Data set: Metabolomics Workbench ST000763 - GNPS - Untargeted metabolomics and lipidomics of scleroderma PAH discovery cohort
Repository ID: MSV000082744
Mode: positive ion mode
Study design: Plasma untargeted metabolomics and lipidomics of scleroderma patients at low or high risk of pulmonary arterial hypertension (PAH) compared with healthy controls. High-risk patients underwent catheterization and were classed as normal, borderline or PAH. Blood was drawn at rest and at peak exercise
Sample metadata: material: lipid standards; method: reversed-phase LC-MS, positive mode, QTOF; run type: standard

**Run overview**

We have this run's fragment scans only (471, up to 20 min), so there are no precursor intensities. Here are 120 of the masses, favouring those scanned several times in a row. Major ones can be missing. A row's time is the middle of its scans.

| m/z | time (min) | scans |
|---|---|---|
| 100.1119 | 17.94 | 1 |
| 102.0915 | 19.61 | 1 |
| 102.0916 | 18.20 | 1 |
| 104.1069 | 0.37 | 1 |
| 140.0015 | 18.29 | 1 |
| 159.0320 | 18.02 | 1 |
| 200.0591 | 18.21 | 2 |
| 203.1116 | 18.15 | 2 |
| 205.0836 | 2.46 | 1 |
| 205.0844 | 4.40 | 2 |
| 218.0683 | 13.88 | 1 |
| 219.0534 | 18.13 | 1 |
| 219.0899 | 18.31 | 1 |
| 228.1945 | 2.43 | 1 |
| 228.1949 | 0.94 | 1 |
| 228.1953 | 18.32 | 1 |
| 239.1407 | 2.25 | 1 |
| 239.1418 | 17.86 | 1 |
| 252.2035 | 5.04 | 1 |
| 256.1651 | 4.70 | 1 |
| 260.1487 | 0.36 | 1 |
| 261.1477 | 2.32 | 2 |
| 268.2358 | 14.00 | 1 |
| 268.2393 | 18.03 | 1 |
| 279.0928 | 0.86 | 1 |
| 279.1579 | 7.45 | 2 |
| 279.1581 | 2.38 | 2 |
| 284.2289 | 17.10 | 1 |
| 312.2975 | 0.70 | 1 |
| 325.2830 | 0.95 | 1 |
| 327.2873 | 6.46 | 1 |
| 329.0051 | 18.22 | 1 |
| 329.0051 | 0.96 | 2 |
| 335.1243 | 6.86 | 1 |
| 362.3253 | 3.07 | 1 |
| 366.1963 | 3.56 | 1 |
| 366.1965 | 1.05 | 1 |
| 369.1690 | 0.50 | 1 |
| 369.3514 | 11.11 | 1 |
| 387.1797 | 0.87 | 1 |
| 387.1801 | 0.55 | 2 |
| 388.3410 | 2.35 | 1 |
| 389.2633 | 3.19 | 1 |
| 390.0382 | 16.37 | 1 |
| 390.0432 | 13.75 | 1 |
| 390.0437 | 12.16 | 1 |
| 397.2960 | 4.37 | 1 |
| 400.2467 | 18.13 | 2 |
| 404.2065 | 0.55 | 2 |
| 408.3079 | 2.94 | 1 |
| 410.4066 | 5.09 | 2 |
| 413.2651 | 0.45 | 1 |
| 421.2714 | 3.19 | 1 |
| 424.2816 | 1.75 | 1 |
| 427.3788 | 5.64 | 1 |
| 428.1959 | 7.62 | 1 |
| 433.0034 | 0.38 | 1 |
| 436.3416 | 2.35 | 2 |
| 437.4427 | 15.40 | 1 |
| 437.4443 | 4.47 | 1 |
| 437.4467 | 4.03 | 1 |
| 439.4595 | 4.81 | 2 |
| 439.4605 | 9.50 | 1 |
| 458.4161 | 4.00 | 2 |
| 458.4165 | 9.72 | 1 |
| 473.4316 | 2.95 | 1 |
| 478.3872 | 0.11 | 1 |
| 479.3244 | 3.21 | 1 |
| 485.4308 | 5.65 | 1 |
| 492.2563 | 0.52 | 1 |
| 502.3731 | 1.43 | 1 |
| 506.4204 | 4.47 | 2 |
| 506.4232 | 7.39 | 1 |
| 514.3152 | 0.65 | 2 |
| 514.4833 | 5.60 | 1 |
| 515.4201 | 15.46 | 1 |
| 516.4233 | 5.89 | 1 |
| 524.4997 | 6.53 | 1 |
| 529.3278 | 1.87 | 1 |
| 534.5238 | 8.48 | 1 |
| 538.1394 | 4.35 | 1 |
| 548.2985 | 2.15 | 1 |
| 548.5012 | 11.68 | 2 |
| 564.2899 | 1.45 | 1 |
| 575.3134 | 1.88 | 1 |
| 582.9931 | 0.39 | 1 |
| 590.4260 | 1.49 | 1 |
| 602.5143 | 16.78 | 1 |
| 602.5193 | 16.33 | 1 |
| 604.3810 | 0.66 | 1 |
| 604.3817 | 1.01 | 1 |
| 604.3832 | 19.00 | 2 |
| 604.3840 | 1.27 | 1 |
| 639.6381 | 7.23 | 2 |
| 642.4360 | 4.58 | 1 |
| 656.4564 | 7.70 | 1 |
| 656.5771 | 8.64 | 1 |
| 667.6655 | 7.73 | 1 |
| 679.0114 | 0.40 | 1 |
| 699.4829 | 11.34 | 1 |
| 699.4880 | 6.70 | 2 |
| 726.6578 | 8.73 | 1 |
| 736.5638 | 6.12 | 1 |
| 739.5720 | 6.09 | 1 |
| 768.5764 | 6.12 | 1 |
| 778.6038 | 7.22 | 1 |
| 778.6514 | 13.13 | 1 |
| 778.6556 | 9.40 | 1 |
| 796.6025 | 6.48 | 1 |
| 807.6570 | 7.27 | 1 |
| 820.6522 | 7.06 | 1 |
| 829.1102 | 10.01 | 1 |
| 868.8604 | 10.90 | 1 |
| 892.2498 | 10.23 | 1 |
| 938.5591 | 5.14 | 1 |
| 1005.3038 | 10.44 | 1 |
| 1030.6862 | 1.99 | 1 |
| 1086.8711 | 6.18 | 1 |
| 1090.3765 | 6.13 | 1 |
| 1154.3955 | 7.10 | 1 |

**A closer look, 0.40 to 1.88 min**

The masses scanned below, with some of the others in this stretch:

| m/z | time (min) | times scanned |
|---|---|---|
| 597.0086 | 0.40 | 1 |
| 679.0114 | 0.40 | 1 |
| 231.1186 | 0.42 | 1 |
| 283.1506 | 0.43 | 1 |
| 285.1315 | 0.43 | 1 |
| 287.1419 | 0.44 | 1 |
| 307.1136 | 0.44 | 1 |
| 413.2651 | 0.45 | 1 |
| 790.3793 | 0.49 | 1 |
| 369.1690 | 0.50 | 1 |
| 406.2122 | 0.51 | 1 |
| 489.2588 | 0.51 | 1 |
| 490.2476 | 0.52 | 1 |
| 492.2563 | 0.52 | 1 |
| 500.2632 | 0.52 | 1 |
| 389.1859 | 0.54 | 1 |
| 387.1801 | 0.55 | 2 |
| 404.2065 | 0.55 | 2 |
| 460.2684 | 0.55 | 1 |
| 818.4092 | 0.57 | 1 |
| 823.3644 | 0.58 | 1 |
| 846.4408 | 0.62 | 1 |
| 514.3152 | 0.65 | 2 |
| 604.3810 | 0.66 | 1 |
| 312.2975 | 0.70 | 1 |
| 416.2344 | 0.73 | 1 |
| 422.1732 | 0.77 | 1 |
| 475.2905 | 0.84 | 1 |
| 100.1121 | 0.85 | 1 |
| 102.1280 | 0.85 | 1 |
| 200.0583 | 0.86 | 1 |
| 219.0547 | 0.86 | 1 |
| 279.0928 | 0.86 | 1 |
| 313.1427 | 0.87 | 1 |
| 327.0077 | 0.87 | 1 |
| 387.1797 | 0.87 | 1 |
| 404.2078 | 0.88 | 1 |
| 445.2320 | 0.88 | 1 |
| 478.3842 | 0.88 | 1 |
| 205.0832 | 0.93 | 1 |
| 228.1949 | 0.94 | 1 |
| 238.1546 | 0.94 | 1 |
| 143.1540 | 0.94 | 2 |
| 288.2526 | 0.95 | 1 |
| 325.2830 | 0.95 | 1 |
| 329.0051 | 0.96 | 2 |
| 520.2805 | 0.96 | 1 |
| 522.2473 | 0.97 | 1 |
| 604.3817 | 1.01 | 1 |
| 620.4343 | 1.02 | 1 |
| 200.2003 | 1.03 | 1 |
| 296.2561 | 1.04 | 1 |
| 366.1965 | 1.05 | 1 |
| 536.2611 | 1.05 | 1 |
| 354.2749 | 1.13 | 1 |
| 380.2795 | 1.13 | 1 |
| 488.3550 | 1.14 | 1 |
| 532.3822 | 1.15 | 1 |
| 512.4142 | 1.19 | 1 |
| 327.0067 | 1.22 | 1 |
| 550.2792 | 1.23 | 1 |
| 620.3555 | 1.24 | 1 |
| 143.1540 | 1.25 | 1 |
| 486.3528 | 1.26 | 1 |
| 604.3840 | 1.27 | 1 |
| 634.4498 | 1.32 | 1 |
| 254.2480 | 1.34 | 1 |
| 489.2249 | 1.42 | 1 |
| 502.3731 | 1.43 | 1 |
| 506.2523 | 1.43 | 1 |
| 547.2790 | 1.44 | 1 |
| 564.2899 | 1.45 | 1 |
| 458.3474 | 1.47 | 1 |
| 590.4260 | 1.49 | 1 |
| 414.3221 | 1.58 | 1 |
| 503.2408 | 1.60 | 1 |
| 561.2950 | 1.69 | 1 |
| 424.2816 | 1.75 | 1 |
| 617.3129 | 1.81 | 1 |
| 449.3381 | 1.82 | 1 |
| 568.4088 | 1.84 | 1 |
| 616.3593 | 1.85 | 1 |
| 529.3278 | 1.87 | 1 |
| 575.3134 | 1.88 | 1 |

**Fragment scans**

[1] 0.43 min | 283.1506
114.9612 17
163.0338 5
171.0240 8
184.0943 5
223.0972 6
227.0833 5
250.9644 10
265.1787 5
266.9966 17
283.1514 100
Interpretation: No confident formula. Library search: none.

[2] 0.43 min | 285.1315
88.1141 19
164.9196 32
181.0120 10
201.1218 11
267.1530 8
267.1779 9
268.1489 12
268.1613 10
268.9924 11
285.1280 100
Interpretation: No confident formula. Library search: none.

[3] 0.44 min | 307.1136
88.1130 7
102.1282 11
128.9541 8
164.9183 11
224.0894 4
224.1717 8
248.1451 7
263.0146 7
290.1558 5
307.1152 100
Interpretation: By mass alone: 102.1282 C6H16N+, 88.1130 C5H14N+. No confident formula. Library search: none.

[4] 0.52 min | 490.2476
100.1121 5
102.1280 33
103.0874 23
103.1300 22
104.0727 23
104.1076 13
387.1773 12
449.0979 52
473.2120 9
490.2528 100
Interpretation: By mass alone: 104.1076 C5H14NO+, 103.0874 C4H11N2O+, 102.1280 C6H16N+, 100.1121 C6H14N+. Possible markers: 104.1076 (choline). No confident formula. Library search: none.

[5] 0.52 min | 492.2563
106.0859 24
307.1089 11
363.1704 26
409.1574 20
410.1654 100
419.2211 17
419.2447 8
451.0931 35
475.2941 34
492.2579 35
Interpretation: By mass alone: 106.0859 C4H12NO2+. No confident formula. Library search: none.

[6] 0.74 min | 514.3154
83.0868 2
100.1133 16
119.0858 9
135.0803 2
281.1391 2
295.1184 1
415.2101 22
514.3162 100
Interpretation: Ranked ion formulas (unconfirmed): C30H44NO6+, score 0.58. Under C30H44NO6+: assigned ions: 415.2101 C24H31O6+, 281.1391 C15H21O5+, 135.0803 C9H11O+, 119.0858 C9H11+, 100.1133 C6H14N+, 83.0868 C6H11+. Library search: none.

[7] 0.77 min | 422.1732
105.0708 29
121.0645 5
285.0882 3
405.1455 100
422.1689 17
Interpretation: Neutral losses: NH3 to 405.1455. Ranked ion formulas (unconfirmed): C20H28N3O5S+, score 0.55; C23H24N3O5+, score 0.10. Under C20H28N3O5S+: peaks explained: 405.1455 C20H25N2O5S+, 121.0645 C8H9O+, 105.0708 C8H9+. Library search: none.

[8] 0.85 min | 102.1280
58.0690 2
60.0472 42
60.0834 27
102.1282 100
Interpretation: Ion formula probably C6H16N+.

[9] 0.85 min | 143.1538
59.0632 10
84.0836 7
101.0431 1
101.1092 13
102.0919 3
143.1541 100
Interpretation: Ion formula probably C8H19N2+. This ion alone may not settle the call.

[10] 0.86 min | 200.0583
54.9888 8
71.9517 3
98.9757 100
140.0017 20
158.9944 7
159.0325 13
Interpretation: Probably not a sample metabolite as such: calcium adduct ion, CaC7H14NO3+. (p = 0.58)

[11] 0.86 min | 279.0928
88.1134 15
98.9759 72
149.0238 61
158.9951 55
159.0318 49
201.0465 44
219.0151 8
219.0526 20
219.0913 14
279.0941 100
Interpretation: Ion formula C18H16OP+; adduct and structure open. Some main peaks are unassigned, so the spectrum may be mixed.

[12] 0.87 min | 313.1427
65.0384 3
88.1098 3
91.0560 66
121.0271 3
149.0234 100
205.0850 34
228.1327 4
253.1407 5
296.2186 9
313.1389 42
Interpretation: [M+H]+ of C19H20O4; probably Benzyl butyl phthalate, CCCCOC(=O)c1ccccc1C(=O)OCc1ccccc1 or a near isomer. A better scan would help confirm this. (p = 0.77).
Peak assignments:
- m/z 205.0850 C12H13O3+ loss of C7H8O
- m/z 149.0234 C8H5O3+ loss of C11H16O

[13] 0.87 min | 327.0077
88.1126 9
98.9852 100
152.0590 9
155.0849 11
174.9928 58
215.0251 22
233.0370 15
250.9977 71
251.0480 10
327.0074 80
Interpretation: Ion formula C9H19Cl3O4P+; adduct and structure open. A better scan would help confirm this.

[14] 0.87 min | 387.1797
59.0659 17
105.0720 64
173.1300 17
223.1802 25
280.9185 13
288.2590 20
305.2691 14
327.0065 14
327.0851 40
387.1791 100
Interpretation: Ion formula probably C22H27O6+.

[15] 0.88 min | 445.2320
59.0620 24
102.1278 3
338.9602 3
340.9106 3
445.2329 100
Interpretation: Ion formula C24H33N2O6+; adduct and structure open. This ion alone may not settle the call.

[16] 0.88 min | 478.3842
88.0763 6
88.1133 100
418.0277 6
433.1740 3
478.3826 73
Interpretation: By mass alone: 88.1133 C5H14N+, 88.0763 C4H10NO+. No confident formula. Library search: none.

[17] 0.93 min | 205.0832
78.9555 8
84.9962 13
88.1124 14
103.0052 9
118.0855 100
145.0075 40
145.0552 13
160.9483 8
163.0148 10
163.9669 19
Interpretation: By mass alone: 88.1124 C5H14N+. No confident formula. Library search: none.

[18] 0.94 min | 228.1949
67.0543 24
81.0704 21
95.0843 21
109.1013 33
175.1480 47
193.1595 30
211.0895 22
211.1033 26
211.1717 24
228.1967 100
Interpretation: Likely 1-(heptan-2-ylamino)cyclopentane-1-carboxylic acid, CCCCCC(C)NC1(C(=O)O)CCCC1 (C13H25NO2, [M+H]+). (p = 0.76).
Structure candidates for C13H25NO2 [M+H]+, most likely first:
- 0.76 1-(heptan-2-ylamino)cyclopentane-1-carboxylic acid, CCCCCC(C)NC1(C(=O)O)CCCC1
- 0.24 not listed
Peak assignments:
- m/z 228.1967 C13H26NO2+ (precursor)
- m/z 193.1595 C13H21O+ loss of H2O + NH3
- m/z 175.1480 C13H19+ loss of 2 H2O + NH3
- m/z 109.1013 C8H13+ loss of C5H13NO2
- m/z 95.0843 C7H11+ loss of C6H15NO2
- m/z 81.0704 C6H9+ loss of C7H17NO2
- m/z 67.0543 C5H7+ loss of C8H19NO2

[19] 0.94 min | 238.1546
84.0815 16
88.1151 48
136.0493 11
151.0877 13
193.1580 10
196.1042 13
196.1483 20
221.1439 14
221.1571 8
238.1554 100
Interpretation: Ion formula probably C12H20N3O2+. A better scan would help confirm this.

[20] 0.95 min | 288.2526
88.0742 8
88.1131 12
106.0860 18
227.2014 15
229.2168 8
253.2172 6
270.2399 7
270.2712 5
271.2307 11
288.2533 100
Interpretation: Tentatively Lauryl diethanolamide, CCCCCCCCCCCC(=O)N(CCO)CCO or a related isomer (C16H33NO3, [M+H]+). (p = 0.56). Class: Fatty Acyls.
Peak assignments:
- m/z 288.2533 C16H34NO3+ (precursor)
- m/z 253.2172 C16H29O2+ loss of H2O + NH3
- m/z 229.2168 C14H29O2+ loss of C2H5NO
- m/z 227.2014 C14H27O2+ loss of C2H7NO
- m/z 106.0860 C4H12NO2+ loss of C12H22O
- m/z 88.1131 C5H14N+

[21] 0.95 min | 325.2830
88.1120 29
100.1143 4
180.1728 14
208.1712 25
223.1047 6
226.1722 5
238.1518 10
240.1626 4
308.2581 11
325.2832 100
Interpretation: Neutral losses: NH3 to 308.2581. By mass alone: 88.1120 C5H14N+. No confident formula. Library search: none.

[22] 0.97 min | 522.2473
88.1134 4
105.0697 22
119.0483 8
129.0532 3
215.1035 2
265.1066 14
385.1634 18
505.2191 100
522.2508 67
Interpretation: Neutral losses: NH3 to 505.2191. By mass alone: 105.0697 C8H9+. No confident formula. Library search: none.

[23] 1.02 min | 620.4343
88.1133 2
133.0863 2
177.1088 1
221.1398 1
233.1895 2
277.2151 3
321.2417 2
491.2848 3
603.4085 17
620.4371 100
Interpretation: [M+NH4]+ of C32H58O10; best candidate, uncertain: Igepal CA, CC(C)(C)CC(C)(C)c1ccc(OCCOCCOCCOCCOCCOCCOCCOCCOCCO)cc1. (p = 0.56). Class: Benzene and substituted derivatives.
Structure candidates for C32H58O10 [M+NH4]+, most likely first:
- 0.56 Igepal CA, CC(C)(C)CC(C)(C)c1ccc(OCCOCCOCCOCCOCCOCCOCCOCCOCCO)cc1
- 0.13 CCCCCCCCc1ccc(OCCOCCOCCOCCOCCOCCOCCOCCOCCO)cc1
- 0.31 not listed
Peak assignments:
- m/z 620.4371 C32H62NO10+ (precursor)
- m/z 603.4085 C32H59O10+ loss of NH3
- m/z 491.2848 C24H43O10+ loss of C8H19N
- m/z 321.2417 C20H33O3+
- m/z 277.2151 C18H29O2+
- m/z 233.1895 C16H25O+
- m/z 221.1398 C10H21O5+
- m/z 133.0863 C6H13O3+

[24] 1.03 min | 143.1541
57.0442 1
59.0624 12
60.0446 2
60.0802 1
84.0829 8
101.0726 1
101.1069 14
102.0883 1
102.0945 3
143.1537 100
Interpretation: Ion C8H19N2+, likely [M+H]+ of C8H18N2; structure open.

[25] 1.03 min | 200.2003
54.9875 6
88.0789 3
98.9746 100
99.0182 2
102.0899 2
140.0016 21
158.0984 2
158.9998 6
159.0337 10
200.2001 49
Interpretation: Ion formula probably C12H26NO+. The call may need more than this one scan. Some main peaks are unassigned, so the spectrum may be mixed.

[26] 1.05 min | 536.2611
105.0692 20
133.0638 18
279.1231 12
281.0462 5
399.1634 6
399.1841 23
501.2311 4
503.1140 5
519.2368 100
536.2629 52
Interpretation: Neutral losses: NH3 to 519.2368. No confident formula. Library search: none.

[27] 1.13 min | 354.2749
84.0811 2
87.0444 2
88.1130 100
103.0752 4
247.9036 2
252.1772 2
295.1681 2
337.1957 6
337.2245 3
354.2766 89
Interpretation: Ranked ion formulas (unconfirmed): C19H36N3O3+, score 0.86. The first would be C19H35N3O3 as [M+H]+. Under C19H36N3O3+: assigned ions: 103.0752 C5H11O2+, 88.1130 C5H14N+. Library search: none.

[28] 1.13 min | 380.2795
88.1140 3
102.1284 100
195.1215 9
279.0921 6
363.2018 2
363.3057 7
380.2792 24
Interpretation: By mass alone: 102.1284 C6H16N+. Ranked ion formulas (unconfirmed): C22H38NO4+, score 0.35. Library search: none.

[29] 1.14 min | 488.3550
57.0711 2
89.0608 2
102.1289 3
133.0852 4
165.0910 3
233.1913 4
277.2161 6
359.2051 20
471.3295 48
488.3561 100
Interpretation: Tentatively CC(C)(C)CC(C)(C)c1ccc(OCCOCCOCCOCCOCCOCCO)cc1 or a related isomer (C26H46O7, [M+NH4]+). (p = 0.53). Class: Benzene and substituted derivatives.
Structure candidates for C26H46O7 [M+NH4]+, most likely first:
- 0.45 CC(C)(C)CC(C)(C)c1ccc(OCCOCCOCCOCCOCCOCCO)cc1
- 0.55 not listed
Peak assignments:
- m/z 488.3561 C26H50NO7+ (precursor)
- m/z 471.3295 C26H47O7+ loss of NH3
- m/z 359.2051 C18H31O7+ loss of C8H19N
- m/z 233.1913 C16H25O+
- m/z 165.0910 C10H13O2+
- m/z 57.0711 C4H9+

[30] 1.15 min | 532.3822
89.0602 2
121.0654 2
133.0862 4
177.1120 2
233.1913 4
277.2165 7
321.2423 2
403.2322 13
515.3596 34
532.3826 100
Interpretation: Likely CC(C)(C)CC(C)(C)c1ccc(OCCOCCOCCOCCOCCOCCOCCO)cc1 (C28H50O8, [M+NH4]+). (p = 0.75). Class: Benzene and substituted derivatives.
Structure candidates for C28H50O8 [M+NH4]+, most likely first:
- 0.75 CC(C)(C)CC(C)(C)c1ccc(OCCOCCOCCOCCOCCOCCOCCO)cc1
- 0.04 CCCCCC(C)(C)c1ccc(OCCOCCOCCOCCOCCOCCOCCO)cc1
- 0.21 not listed
Peak assignments:
- m/z 532.3826 C28H54NO8+ (precursor)
- m/z 515.3596 C28H51O8+ loss of NH3
- m/z 403.2322 C20H35O8+ (piece *c1ccc(OCCOCCOCCOCCOCCOCCOCCO)cc1)
- m/z 277.2165 C18H29O2+ (piece *CCOCCOc1ccc(C(C)(C)CC(C)(C)C)cc1)
- m/z 233.1913 C16H25O+ (piece *CCOc1ccc(C(C)(C)CC(C)(C)C)cc1)
- m/z 121.0654 C8H9O+

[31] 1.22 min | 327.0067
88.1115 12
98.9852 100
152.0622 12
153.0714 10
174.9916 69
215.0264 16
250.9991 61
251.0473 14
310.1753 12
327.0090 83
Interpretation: Ion C9H19Cl3O4P+, likely [M+H]+ of C9H18Cl3O4P; structure open.

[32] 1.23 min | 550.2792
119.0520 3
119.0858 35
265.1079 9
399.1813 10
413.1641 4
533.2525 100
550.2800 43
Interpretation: Ion formula probably C32H40NO7+. (p = 0.58).
Peak assignments:
- m/z 550.2800 C32H40NO7+ (precursor)
- m/z 533.2525 C32H37O7+ loss of NH3
- m/z 399.1813 C23H27O6+ loss of C9H13NO
- m/z 265.1079 C14H17O5+
- m/z 119.0858 C9H11+

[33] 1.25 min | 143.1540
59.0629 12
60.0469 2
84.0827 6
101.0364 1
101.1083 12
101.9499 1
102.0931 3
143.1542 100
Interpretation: Ion C8H19N2+, likely [M+H]+ of C8H18N2; structure open.

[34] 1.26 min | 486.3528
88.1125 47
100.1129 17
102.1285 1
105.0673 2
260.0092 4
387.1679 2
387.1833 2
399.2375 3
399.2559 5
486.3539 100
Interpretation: By mass alone: 100.1129 C6H14N+, 88.1125 C5H14N+. Ranked ion formulas (unconfirmed): C25H48N3O6+, score 0.11. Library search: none.

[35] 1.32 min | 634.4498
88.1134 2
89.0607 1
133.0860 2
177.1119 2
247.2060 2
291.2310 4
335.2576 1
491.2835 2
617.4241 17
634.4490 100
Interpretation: [M+NH4]+ of C33H60O10; best candidate, uncertain: Nonoxynol-9, CCCCCCCCCc1ccc(OCCOCCOCCOCCOCCOCCOCCOCCOCCO)cc1. (p = 0.65). Class: Phenol ethers.
Structure candidates for C33H60O10 [M+NH4]+, most likely first:
- 0.65 Nonoxynol-9, CCCCCCCCCc1ccc(OCCOCCOCCOCCOCCOCCOCCOCCOCCO)cc1
- 0.07 CCC(C)CCC(CC)c1ccc(OCCOCCOCCOCCOCCOCCOCCOCCOCCO)cc1
- 0.06 CCC(C)CC(C)(CC)c1ccc(OCCOCCOCCOCCOCCOCCOCCOCCOCCO)cc1
- 0.04 CCCCCCC(C)(C)c1ccc(OCCOCCOCCOCCOCCOCCOCCOCCOCCO)cc1
- 0.18 not listed
Peak assignments:
- m/z 634.4490 C33H64NO10+ (precursor)
- m/z 617.4241 C33H61O10+ loss of NH3
- m/z 491.2835 C24H43O10+ loss of C9H21N
- m/z 335.2576 C21H35O3+
- m/z 291.2310 C19H31O2+
- m/z 247.2060 C17H27O+
- m/z 177.1119 C8H17O4+
- m/z 133.0860 C6H13O3+
- m/z 89.0607 C4H9O2+

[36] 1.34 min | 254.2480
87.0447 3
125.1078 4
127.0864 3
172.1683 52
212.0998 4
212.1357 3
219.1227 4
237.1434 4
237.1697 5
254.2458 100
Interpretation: Ion C16H32NO+, likely [M+H]+ of C16H31NO; structure open. (p = 0.80).
Structure candidates for C16H31NO [M+H]+, most likely first:
- 0.15 N-cyclohexyldecanamide, CCCCCCCCCC(=O)NC1CCCCC1
- 0.85 not listed
Peak assignments:
- m/z 254.2458 C16H32NO+ (precursor)
- m/z 172.1683 C10H22NO+ loss of C6H10

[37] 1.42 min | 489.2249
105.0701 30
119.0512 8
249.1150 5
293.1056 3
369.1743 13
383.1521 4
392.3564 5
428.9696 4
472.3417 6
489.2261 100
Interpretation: By mass alone: 105.0701 C8H9+. No confident formula. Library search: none.

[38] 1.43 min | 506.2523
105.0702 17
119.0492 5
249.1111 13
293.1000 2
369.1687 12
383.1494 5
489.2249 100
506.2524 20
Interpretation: Ion formula probably C30H36NO6+. (p = 0.57).
Peak assignments:
- m/z 506.2524 C30H36NO6+ (precursor)
- m/z 489.2249 C30H33O6+ loss of NH3
- m/z 383.1494 C22H23O6+ loss of C8H13N
- m/z 369.1687 C22H25O5+ loss of C8H11NO
- m/z 249.1111 C14H17O4+
- m/z 119.0492 C8H7O+
- m/z 105.0702 C8H9+

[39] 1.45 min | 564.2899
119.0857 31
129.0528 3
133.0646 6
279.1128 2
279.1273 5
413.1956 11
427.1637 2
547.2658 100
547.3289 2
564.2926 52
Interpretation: Ion formula probably C33H42NO7+. (p = 0.57).
Peak assignments:
- m/z 564.2926 C33H42NO7+ (precursor)
- m/z 547.2658 C33H39O7+ loss of NH3
- m/z 413.1956 C24H29O6+ loss of C9H13NO
- m/z 133.0646 C9H9O+
- m/z 119.0857 C9H11+

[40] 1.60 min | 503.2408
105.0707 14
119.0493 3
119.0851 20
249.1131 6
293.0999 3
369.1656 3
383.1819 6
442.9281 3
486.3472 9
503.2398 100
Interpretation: By mass alone: 119.0851 C9H11+, 105.0707 C8H9+. No confident formula. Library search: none.

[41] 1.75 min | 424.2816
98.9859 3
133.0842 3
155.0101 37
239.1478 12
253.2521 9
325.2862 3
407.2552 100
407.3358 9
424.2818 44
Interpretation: Neutral losses: NH3 to 407.2552. Ranked ion formulas (unconfirmed): C20H43NO6P+, score 0.71; C25H39NNaO3+, score 0.25. Under C20H43NO6P+: peaks explained: 407.2552 C20H40O6P+, 253.2521 C17H33O+, 155.0101 C3H8O5P+. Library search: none.

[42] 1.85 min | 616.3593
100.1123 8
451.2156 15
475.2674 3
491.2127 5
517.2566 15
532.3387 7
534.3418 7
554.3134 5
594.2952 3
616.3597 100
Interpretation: By mass alone: 100.1123 C6H14N+. No confident formula. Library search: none.

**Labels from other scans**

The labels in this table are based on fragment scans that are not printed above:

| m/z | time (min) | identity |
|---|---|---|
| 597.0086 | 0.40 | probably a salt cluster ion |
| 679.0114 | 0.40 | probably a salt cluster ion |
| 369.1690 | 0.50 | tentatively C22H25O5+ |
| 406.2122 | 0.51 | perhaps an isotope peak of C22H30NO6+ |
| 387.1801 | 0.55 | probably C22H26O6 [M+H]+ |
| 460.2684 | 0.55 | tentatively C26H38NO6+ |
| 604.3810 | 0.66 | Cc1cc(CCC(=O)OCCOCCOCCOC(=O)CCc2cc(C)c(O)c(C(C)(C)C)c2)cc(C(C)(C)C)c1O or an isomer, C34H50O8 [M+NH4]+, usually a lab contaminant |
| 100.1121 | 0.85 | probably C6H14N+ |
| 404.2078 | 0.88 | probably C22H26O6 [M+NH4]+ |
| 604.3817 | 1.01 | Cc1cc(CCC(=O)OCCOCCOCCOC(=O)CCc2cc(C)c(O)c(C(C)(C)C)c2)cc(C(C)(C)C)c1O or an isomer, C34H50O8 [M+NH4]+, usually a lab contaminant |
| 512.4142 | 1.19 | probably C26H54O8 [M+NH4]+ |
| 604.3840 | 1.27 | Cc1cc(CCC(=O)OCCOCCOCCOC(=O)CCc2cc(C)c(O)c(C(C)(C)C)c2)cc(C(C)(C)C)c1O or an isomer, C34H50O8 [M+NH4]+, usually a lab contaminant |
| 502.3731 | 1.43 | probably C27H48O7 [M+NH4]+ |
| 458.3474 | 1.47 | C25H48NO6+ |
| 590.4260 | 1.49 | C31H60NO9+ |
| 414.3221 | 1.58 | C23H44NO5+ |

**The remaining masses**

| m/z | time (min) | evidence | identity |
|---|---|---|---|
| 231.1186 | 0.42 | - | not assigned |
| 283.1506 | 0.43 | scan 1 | not assigned |
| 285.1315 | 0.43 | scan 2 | not assigned |
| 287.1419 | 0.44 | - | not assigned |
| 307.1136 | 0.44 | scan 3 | not assigned |
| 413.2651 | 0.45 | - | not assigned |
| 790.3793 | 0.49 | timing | probably [2M+NH4]+ of the molecule that gives 387.1801 (C22H26O6) |
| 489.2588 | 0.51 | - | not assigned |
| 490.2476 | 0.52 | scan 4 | not assigned |
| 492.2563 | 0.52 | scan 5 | not assigned |
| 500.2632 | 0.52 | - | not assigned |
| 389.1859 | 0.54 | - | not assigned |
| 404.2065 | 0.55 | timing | probably [M+NH4]+ of the molecule that gives 387.1801 (C22H26O6) |
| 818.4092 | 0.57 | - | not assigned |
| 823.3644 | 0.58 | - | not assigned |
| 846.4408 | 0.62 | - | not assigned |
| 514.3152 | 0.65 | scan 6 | not assigned |
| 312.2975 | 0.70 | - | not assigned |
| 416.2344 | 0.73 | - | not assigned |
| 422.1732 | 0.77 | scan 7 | not assigned |
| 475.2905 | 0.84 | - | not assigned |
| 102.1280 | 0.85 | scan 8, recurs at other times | tentatively C6H16N+ (perhaps background, or a peak's tail) |
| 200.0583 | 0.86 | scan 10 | probably a calcium adduct ion |
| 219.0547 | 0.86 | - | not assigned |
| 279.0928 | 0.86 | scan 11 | probably C18H16OP+ (the spectrum may be mixed) |
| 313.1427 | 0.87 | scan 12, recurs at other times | likely Benzyl butyl phthalate or an isomer, C19H20O4 [M+H]+, usually a lab contaminant (perhaps background, or a peak's tail) |
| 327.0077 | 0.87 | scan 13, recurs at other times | probably C9H19Cl3O4P+ (perhaps background, or a peak's tail) |
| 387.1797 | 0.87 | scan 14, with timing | probably [M+H]+ of the molecule that gives 404.2078 (C22H26O6) |
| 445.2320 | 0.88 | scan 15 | probably C24H33N2O6+ |
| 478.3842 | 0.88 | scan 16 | not assigned |
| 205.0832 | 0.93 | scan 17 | not assigned |
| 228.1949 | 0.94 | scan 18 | likely 1-(heptan-2-ylamino)cyclopentane-1-carboxylic acid, C13H25NO2 [M+H]+ |
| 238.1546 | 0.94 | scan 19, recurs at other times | tentatively C12H20N3O2+ (perhaps background, or a peak's tail) |
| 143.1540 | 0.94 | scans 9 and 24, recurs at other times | probably C8H18N2 [M+H]+ (perhaps background, or a peak's tail) |
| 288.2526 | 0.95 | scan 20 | tentatively Lauryl diethanolamide or an isomer, C16H33NO3 [M+H]+, usually a lab contaminant |
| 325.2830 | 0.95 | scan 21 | not assigned |
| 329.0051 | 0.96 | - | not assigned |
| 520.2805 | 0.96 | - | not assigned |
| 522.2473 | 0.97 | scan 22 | not assigned |
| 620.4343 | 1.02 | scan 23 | tentatively Igepal CA, C32H58O10 [M+NH4]+, usually a lab contaminant |
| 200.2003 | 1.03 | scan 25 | tentatively C12H26NO+ (the spectrum may be mixed) |
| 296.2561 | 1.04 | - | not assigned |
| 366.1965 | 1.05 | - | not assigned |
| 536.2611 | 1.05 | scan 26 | not assigned |
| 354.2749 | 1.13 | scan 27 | not assigned |
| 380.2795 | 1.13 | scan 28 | not assigned |
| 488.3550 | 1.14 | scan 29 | tentatively CC(C)(C)CC(C)(C)c1ccc(OCCOCCOCCOCCOCCOCCO)cc1 or an isomer, C26H46O7 [M+NH4]+, usually a lab contaminant |
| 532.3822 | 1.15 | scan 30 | likely CC(C)(C)CC(C)(C)c1ccc(OCCOCCOCCOCCOCCOCCOCCO)cc1, C28H50O8 [M+NH4]+, usually a lab contaminant |
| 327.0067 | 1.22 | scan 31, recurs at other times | probably C9H18Cl3O4P [M+H]+ (perhaps background, or a peak's tail) |
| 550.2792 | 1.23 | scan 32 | tentatively C32H40NO7+ |
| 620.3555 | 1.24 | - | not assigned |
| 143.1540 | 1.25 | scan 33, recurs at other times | probably C8H18N2 [M+H]+ (perhaps background, or a peak's tail) |
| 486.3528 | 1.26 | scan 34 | not assigned |
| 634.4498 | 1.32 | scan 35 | tentatively Nonoxynol-9, C33H60O10 [M+NH4]+, usually a lab contaminant |
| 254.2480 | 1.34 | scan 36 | probably C16H31NO [M+H]+ |
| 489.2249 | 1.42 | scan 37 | not assigned |
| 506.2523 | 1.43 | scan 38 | tentatively C30H36NO6+ |
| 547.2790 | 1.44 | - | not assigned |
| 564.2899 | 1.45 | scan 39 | tentatively C33H42NO7+ |
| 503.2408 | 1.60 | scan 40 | not assigned |
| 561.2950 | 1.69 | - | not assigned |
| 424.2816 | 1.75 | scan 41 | not assigned |
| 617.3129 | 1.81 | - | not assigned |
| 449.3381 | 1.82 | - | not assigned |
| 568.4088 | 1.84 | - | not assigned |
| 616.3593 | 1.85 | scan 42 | not assigned |
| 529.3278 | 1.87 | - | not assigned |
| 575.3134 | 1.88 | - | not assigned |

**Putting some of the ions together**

- At 0.55 min, 3 masses probably come from one molecule, C22H26O6: 387.1801 [M+H]+, 404.2065 [M+NH4]+ and 790.3793 [2M+NH4]+.
- At 0.88 min, 2 masses probably come from one molecule, C22H26O6: 404.2078 [M+NH4]+ and 387.1797 [M+H]+.